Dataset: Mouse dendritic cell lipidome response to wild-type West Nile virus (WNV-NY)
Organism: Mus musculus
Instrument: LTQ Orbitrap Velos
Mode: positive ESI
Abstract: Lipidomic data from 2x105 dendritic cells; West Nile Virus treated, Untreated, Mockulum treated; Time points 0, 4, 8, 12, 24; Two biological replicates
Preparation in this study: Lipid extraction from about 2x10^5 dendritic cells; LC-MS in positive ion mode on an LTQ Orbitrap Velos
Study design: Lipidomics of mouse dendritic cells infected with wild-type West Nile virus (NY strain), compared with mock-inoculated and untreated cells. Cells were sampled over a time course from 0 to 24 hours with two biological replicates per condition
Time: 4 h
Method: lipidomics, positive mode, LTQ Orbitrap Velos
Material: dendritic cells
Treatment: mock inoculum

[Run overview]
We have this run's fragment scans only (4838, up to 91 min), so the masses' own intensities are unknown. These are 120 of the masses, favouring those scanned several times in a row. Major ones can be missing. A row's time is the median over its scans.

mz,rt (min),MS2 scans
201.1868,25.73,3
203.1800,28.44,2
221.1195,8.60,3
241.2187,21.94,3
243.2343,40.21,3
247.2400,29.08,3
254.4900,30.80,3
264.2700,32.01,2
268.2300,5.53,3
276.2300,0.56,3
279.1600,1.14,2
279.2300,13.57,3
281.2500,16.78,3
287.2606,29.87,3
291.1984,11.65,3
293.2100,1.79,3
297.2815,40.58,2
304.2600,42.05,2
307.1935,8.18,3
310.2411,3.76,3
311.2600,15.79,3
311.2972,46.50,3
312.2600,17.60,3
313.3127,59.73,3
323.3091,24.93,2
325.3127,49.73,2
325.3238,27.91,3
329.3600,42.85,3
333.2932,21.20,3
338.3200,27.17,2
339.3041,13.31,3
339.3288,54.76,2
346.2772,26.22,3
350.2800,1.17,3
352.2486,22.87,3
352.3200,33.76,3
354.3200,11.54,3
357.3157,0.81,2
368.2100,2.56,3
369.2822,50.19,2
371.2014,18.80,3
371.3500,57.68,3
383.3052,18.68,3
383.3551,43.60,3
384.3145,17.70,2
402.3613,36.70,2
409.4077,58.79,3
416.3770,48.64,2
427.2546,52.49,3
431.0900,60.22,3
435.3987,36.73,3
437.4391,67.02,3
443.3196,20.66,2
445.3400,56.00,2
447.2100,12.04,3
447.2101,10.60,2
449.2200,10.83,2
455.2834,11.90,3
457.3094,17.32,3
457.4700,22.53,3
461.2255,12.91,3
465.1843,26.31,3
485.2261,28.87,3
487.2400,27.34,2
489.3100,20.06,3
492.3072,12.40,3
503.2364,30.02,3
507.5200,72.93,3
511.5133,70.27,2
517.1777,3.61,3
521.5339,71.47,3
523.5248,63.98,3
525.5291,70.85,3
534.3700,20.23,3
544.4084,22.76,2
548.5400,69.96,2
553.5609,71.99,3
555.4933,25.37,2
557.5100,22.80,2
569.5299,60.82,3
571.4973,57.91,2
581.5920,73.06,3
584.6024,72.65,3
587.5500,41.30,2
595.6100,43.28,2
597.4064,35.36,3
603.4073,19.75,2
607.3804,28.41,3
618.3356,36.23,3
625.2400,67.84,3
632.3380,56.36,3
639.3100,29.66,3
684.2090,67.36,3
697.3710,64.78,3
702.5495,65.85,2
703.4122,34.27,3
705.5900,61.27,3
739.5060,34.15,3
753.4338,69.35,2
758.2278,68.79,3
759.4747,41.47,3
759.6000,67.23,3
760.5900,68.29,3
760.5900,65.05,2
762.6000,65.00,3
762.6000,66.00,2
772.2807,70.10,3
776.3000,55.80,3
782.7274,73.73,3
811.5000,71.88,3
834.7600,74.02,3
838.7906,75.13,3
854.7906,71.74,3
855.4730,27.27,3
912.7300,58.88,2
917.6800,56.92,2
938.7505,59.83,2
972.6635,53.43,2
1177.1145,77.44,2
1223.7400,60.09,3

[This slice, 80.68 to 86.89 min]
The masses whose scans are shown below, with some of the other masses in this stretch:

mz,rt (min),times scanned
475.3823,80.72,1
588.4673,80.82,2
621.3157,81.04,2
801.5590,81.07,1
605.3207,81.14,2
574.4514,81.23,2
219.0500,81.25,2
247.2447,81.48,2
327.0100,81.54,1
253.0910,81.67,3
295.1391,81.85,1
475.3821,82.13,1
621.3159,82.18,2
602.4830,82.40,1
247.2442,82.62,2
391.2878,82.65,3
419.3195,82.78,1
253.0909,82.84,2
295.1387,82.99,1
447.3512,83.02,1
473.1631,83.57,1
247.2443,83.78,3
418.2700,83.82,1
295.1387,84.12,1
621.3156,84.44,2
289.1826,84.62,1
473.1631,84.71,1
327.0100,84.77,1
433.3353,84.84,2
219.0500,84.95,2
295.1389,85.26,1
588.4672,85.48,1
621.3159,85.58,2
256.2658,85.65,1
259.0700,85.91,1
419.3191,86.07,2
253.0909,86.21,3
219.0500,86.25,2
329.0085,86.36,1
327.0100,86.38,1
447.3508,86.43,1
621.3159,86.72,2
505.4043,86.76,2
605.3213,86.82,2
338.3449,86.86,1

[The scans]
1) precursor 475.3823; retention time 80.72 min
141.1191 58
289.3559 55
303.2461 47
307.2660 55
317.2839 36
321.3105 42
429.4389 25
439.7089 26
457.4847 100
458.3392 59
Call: Best ion formula, uncertain: C30H51O4+. Some main peaks are unassigned, so the spectrum may be mixed.

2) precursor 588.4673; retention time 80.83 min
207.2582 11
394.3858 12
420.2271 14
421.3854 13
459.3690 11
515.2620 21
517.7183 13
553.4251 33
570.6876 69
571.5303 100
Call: Best ion formula, uncertain: C36H62NO5+.

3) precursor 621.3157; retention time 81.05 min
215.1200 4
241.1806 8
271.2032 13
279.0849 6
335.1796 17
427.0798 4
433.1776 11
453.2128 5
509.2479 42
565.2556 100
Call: The ion is C33H51O7P2+. A better scan would help confirm this.

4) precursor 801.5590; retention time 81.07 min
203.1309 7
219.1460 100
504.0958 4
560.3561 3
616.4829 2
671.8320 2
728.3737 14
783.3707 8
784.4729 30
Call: [M+NH4]+ of C48H69N3O6; best candidate, uncertain: Irganox 3114, CC(C)(C)c1cc(Cn2c(=O)n(Cc3cc(C(C)(C)C)c(O)c(C(C)(C)C)c3)c(=O)n(Cc3cc(C(C)(C)C)c(O)c(C(C)(C)C)c3)c2=O)cc(C(C)(C)C)c1O. A better scan would help confirm this.
Possible structures for C48H69N3O6 [M+NH4]+ (probability):
  Irganox 3114, CC(C)(C)c1cc(Cn2c(=O)n(Cc3cc(C(C)(C)C)c(O)c(C(C)(C)C)c3)c(=O)n(Cc3cc(C(C)(C)C)c(O)c(C(C)(C)C)c3)c2=O)cc(C(C)(C)C)c1O: 0.62
  other: 0.38
Peaks:
  203.1309 = C11H15N4+
  219.1460 = C8H19N4O3+

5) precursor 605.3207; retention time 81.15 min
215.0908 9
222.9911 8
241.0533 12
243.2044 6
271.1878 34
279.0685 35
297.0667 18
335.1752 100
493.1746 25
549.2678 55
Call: The ion is C33H51O6P2+. A better scan would help confirm this.

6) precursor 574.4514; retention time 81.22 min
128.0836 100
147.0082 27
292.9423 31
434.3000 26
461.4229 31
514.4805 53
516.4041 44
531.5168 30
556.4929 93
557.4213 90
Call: Best ion formula, uncertain: C35H60NO5+.

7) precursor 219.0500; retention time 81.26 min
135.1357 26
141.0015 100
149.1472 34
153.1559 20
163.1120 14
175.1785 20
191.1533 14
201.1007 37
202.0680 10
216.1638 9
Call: Best ion formula, uncertain: C12H11O2S+. A better scan would help confirm this. Some main peaks are unassigned, so the spectrum may be mixed.

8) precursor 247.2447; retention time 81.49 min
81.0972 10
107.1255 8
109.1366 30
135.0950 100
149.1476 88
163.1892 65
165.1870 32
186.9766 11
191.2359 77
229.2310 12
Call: The ion is C18H31+. A better scan would help confirm this. Some main peaks are unassigned, so the spectrum may be mixed.

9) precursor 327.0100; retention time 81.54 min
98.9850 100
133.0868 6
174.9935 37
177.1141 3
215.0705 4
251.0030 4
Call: Best ion formula, uncertain: C9H19Cl3O4P+. Likely class: Organic phosphoric acids and derivatives.

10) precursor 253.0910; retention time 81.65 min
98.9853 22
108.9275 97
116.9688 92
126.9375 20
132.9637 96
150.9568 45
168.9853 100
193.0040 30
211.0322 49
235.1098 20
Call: No confident formula. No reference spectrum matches.

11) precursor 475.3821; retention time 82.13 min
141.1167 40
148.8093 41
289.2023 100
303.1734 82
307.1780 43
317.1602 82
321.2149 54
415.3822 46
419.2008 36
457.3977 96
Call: Best ion formula, uncertain: C30H51O4+. Some main peaks are unassigned, so the spectrum may be mixed.

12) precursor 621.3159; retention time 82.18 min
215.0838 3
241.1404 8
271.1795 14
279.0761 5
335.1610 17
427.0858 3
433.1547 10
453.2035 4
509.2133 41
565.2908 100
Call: Ion C33H51O7P2+, likely [M+H]+ of C33H50O7P2; structure open. A better scan would help confirm this.
Possible structures for C33H50O7P2 [M+H]+ (probability):
  CC(C)(C)c1ccc(OP2OCC3(CO2)COP(=O)(Oc2ccc(C(C)(C)C)cc2C(C)(C)C)OC3)c(C(C)(C)C)c1: 0.29
  CC(C)(C)c1ccc(OP2(=O)OCC3(CO2)COP(=O)(c2ccc(C(C)(C)C)cc2C(C)(C)C)OC3)c(C(C)(C)C)c1 (in silico): 0.03
  other: 0.68
Peaks:
  565.2908 = C30H47O6P2+ (C3H4O lost)

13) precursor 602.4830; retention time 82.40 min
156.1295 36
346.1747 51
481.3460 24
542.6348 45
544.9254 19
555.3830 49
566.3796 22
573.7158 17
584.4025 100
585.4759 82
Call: Best ion formula, uncertain: C37H64NO5+.

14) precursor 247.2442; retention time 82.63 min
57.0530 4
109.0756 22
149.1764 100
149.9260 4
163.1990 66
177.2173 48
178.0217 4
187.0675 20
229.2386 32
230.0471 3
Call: The ion is C18H31+. A better scan would help confirm this. Some main peaks are unassigned, so the spectrum may be mixed.

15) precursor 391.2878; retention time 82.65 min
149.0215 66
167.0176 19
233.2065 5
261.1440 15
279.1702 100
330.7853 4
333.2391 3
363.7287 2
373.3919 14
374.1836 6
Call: Best ion formula, uncertain: C24H39O4+. Some main peaks are unassigned, so the spectrum may be mixed.

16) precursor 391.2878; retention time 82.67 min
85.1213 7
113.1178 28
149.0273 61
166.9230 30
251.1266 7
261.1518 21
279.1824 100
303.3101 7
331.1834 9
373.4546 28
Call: Ion C24H39O4+, likely [M+H]+ of C24H38O4; structure open. Some main peaks are unassigned, so the spectrum may be mixed.

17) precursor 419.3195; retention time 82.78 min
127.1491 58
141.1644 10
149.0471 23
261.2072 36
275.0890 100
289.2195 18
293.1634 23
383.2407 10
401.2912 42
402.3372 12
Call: Best ion formula, uncertain: C26H43O4+. Some main peaks are unassigned, so the spectrum may be mixed.

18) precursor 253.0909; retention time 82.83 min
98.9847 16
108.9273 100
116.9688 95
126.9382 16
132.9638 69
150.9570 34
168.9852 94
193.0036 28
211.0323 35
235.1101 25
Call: No confident formula. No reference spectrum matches.

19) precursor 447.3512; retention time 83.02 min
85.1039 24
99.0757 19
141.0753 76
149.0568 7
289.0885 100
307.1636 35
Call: Best ion formula, uncertain: C28H47O4+. A better scan would help confirm this. Some main peaks are unassigned, so the spectrum may be mixed.

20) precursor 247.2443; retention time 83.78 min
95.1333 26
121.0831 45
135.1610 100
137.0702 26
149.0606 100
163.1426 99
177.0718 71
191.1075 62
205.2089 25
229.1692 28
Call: The ion is C18H31+. A better scan would help confirm this. Some main peaks are unassigned, so the spectrum may be mixed.

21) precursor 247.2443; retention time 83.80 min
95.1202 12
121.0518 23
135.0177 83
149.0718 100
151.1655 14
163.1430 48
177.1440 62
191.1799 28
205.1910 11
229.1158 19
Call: The ion is C18H31+. A better scan would help confirm this. Some main peaks are unassigned, so the spectrum may be mixed.

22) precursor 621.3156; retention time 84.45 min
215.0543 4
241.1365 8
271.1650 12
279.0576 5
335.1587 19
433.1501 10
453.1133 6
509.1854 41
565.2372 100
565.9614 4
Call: The ion is C33H51O7P2+. A better scan would help confirm this. Some main peaks are unassigned, so the spectrum may be mixed.

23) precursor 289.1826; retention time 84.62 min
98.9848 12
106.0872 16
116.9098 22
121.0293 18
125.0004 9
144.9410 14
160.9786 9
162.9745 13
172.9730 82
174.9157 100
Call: Best ion formula, uncertain: C18H25O3+. The call may need more than this one scan.

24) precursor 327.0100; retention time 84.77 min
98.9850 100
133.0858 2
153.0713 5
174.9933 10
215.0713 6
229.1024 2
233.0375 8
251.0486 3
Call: Best ion formula, uncertain: C9H19Cl3O4P+. Likely class: Organic phosphoric acids and derivatives.

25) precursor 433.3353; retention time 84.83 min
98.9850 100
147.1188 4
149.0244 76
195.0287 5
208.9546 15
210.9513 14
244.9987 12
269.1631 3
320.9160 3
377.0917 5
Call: Best ion formula, uncertain: C27H45O4+.

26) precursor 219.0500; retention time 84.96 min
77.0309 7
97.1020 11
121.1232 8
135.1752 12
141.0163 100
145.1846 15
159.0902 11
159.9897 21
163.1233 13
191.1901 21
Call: Best ion formula, uncertain: C12H11O2S+. A better scan would help confirm this. Some main peaks are unassigned, so the spectrum may be mixed.

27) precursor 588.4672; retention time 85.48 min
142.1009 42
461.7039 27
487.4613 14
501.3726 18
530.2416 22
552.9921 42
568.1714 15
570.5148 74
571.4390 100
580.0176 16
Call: Best ion formula, uncertain: C36H62NO5+. Some main peaks are unassigned, so the spectrum may be mixed.

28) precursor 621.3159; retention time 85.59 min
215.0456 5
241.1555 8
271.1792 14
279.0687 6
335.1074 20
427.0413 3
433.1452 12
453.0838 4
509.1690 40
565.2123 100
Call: The ion is C33H51O7P2+. A better scan would help confirm this. Some main peaks are unassigned, so the spectrum may be mixed.

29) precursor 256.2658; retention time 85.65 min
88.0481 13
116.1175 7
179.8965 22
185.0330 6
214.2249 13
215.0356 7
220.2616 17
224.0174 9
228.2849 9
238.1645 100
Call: The ion is C16H34NO+. Possibly formed in the source. Some main peaks are unassigned, so the spectrum may be mixed.

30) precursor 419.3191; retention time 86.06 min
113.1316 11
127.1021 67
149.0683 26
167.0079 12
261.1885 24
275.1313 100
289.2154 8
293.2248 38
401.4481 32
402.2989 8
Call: Best ion formula, uncertain: C26H43O4+. A better scan would help confirm this. Some main peaks are unassigned, so the spectrum may be mixed.

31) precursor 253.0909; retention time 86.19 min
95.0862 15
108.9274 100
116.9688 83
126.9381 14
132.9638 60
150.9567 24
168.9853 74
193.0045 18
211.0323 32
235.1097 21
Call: Fragments with one fitting formula: 95.0862 C7H11+. No confident formula. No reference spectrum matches.

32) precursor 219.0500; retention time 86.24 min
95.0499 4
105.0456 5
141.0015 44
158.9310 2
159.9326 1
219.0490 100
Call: [M+H]+ of C12H10O2S; probably Diphenylsulfone, O=S(=O)(c1ccccc1)c1ccccc1 or a near isomer.
Possible structures for C12H10O2S [M+H]+ (probability):
  Diphenylsulfone, O=S(=O)(c1ccccc1)c1ccccc1: 0.46
  other: 0.54
Peaks:
  95.0499 = C6H7O+
  141.0015 = C6H5O2S+ (C6H6 lost)
  219.0490 = C12H11O2S+ precursor

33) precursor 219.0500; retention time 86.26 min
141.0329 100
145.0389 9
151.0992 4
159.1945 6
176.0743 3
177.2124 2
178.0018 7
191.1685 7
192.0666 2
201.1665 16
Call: Best ion formula, uncertain: C12H11O2S+. A better scan would help confirm this.

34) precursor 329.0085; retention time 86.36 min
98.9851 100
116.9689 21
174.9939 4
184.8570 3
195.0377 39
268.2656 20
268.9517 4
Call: Best ion formula, uncertain: C9H19Cl3O4P+. The selected precursor is its M+2 isotope peak.

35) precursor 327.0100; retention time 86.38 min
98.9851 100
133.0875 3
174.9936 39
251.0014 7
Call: Best ion formula, uncertain: C9H19Cl3O4P+.

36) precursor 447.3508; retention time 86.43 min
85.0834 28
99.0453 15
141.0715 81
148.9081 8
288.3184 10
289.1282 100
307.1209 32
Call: Best ion formula, uncertain: C28H47O4+. A better scan would help confirm this. Some main peaks are unassigned, so the spectrum may be mixed.

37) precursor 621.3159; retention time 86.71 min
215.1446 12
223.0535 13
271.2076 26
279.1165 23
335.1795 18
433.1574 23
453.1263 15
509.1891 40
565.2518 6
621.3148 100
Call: Ion C33H51O7P2+, likely [M+H]+ of C33H50O7P2; structure open. Likely class: Benzene and substituted derivatives.
Peaks:
  215.1446 = C15H19O+
  223.0535 = C11H12O3P+
  271.2076 = C19H27O+
  279.1165 = C15H20O3P+
  335.1795 = C19H28O3P+
  433.1574 = C19H31O7P2+
  453.1263 = C21H27O7P2+
  509.1891 = C25H35O7P2+
  565.2518 = C29H43O7P2+ (C4H8 lost)
  621.3148 = C33H51O7P2+ precursor

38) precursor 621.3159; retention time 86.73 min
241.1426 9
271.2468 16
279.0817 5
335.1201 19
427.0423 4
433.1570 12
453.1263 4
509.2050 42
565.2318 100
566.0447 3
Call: The ion is C33H51O7P2+. A better scan would help confirm this. Some main peaks are unassigned, so the spectrum may be mixed.

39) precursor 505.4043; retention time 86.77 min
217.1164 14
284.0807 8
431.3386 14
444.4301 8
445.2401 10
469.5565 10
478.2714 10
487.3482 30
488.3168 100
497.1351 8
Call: Best ion formula, uncertain: C30H53N2O4+. A better scan would help confirm this. Some main peaks are unassigned, so the spectrum may be mixed.

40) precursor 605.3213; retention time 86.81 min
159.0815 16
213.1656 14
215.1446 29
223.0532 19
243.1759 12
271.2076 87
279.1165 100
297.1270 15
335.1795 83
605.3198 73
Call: Putatively Bis (2,4-di-tert-butylphenyl) pentaerythritol diphosphite (C33H50O6P2, [M+H]+): c1(C(C)(C)C)cc(C(C)(C)C)ccc1OP1OCC2(CO1)COP(Oc1ccc(C(C)(C)C)cc1C(C)(C)C)OC2.
Peaks:
  159.0815 = C11H11O+
  213.1656 = C16H21+
  215.1446 = C15H19O+
  223.0532 = C11H12O3P+
  243.1759 = C17H23O+
  271.2076 = C19H27O+
  279.1165 = C15H20O3P+
  335.1795 = C19H28O3P+
  605.3198 = C33H51O6P2+ precursor

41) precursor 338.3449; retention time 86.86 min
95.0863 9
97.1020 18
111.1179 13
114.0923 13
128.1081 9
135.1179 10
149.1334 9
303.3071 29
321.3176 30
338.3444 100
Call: Ion C22H44NO+, likely [M+H]+ of C22H43NO; structure open. Likely class: Fatty Acyls.
Peaks:
  95.0863 = C7H11+
  97.1020 = C7H13+
  111.1179 = C8H15+
  114.0923 = C6H12NO+
  128.1081 = C7H14NO+
  135.1179 = C10H15+
  149.1334 = C11H17+
  303.3071 = C22H39+ (H2O + NH3 lost)
  321.3176 = C22H41O+ (NH3 lost)
  338.3444 = C22H44NO+ precursor

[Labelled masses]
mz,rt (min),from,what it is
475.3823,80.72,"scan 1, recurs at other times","tentatively C30H51O4+ (the spectrum may be mixed) (perhaps background, or a peak's tail)"
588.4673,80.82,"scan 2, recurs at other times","tentatively C36H62NO5+ (perhaps background, or a peak's tail)"
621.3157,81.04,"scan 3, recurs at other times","probably C33H51O7P2+ (perhaps background, or a peak's tail)"
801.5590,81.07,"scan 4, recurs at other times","tentatively Irganox 3114, C48H69N3O6 [M+NH4]+, usually a lab contaminant (perhaps background, or a peak's tail)"
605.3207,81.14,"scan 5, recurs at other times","probably C33H51O6P2+ (perhaps background, or a peak's tail)"
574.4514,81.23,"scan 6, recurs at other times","tentatively C35H60NO5+ (perhaps background, or a peak's tail)"
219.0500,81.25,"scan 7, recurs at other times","tentatively C12H11O2S+ (the spectrum may be mixed) (perhaps background, or a peak's tail)"
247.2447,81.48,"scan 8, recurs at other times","probably C18H31+ (the spectrum may be mixed) (perhaps background, or a peak's tail)"
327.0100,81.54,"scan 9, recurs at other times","tentatively C9H19Cl3O4P+ (perhaps background, or a peak's tail)"
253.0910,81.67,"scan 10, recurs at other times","unlabelled (perhaps background, or a peak's tail)"
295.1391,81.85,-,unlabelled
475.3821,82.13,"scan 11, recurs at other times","tentatively C30H51O4+ (the spectrum may be mixed) (perhaps background, or a peak's tail)"
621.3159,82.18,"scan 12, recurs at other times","probably C33H50O7P2 [M+H]+ (perhaps background, or a peak's tail)"
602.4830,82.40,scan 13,tentatively C37H64NO5+
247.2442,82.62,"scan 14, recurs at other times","probably C18H31+ (the spectrum may be mixed) (perhaps background, or a peak's tail)"
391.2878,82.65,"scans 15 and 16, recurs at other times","probably C24H38O4 [M+H]+ (the spectrum may be mixed) (perhaps background, or a peak's tail)"
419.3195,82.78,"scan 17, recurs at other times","tentatively C26H43O4+ (the spectrum may be mixed) (perhaps background, or a peak's tail)"
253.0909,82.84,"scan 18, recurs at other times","unlabelled (perhaps background, or a peak's tail)"
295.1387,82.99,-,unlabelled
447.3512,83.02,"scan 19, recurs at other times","tentatively C28H47O4+ (the spectrum may be mixed) (perhaps background, or a peak's tail)"
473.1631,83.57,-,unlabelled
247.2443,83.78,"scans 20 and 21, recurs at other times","probably C18H31+ (the spectrum may be mixed) (perhaps background, or a peak's tail)"
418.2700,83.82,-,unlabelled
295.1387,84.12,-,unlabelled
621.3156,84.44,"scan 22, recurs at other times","probably C33H51O7P2+ (the spectrum may be mixed) (perhaps background, or a peak's tail)"
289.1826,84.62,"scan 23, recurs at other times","tentatively C18H25O3+ (perhaps background, or a peak's tail)"
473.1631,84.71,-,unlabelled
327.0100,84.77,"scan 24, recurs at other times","tentatively C9H19Cl3O4P+ (perhaps background, or a peak's tail)"
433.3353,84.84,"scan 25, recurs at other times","tentatively C27H45O4+ (perhaps background, or a peak's tail)"
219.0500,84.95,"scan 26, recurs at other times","tentatively C12H11O2S+ (the spectrum may be mixed) (perhaps background, or a peak's tail)"
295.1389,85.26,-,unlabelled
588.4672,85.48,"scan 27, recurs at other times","tentatively C36H62NO5+ (the spectrum may be mixed) (perhaps background, or a peak's tail)"
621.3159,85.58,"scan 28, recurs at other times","probably C33H51O7P2+ (the spectrum may be mixed) (perhaps background, or a peak's tail)"
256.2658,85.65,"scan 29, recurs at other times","probably C16H34NO+ (the spectrum may be mixed) (perhaps background, or a peak's tail)"
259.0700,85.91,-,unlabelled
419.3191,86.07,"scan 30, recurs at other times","tentatively C26H43O4+ (the spectrum may be mixed) (perhaps background, or a peak's tail)"
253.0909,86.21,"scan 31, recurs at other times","unlabelled (perhaps background, or a peak's tail)"
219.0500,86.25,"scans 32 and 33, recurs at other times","likely Diphenylsulfone or an isomer, C12H10O2S [M+H]+, usually a lab contaminant (perhaps background, or a peak's tail)"
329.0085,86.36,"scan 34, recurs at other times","perhaps an isotope peak of C9H19Cl3O4P+ (perhaps background, or a peak's tail)"
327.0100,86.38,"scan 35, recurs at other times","tentatively C9H19Cl3O4P+ (perhaps background, or a peak's tail)"
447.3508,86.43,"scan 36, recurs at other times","tentatively C28H47O4+ (the spectrum may be mixed) (perhaps background, or a peak's tail)"
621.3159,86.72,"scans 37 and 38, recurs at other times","probably C33H50O7P2 [M+H]+ (perhaps background, or a peak's tail)"
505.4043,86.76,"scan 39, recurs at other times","tentatively C30H53N2O4+ (the spectrum may be mixed) (perhaps background, or a peak's tail)"
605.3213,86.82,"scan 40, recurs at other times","putatively Bis (2,4-di-tert-butylphenyl) pentaerythritol diphosphite, C33H50O6P2 [M+H]+, usually a lab contaminant (perhaps background, or a peak's tail)"
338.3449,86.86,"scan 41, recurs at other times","probably C22H43NO [M+H]+ (perhaps background, or a peak's tail)"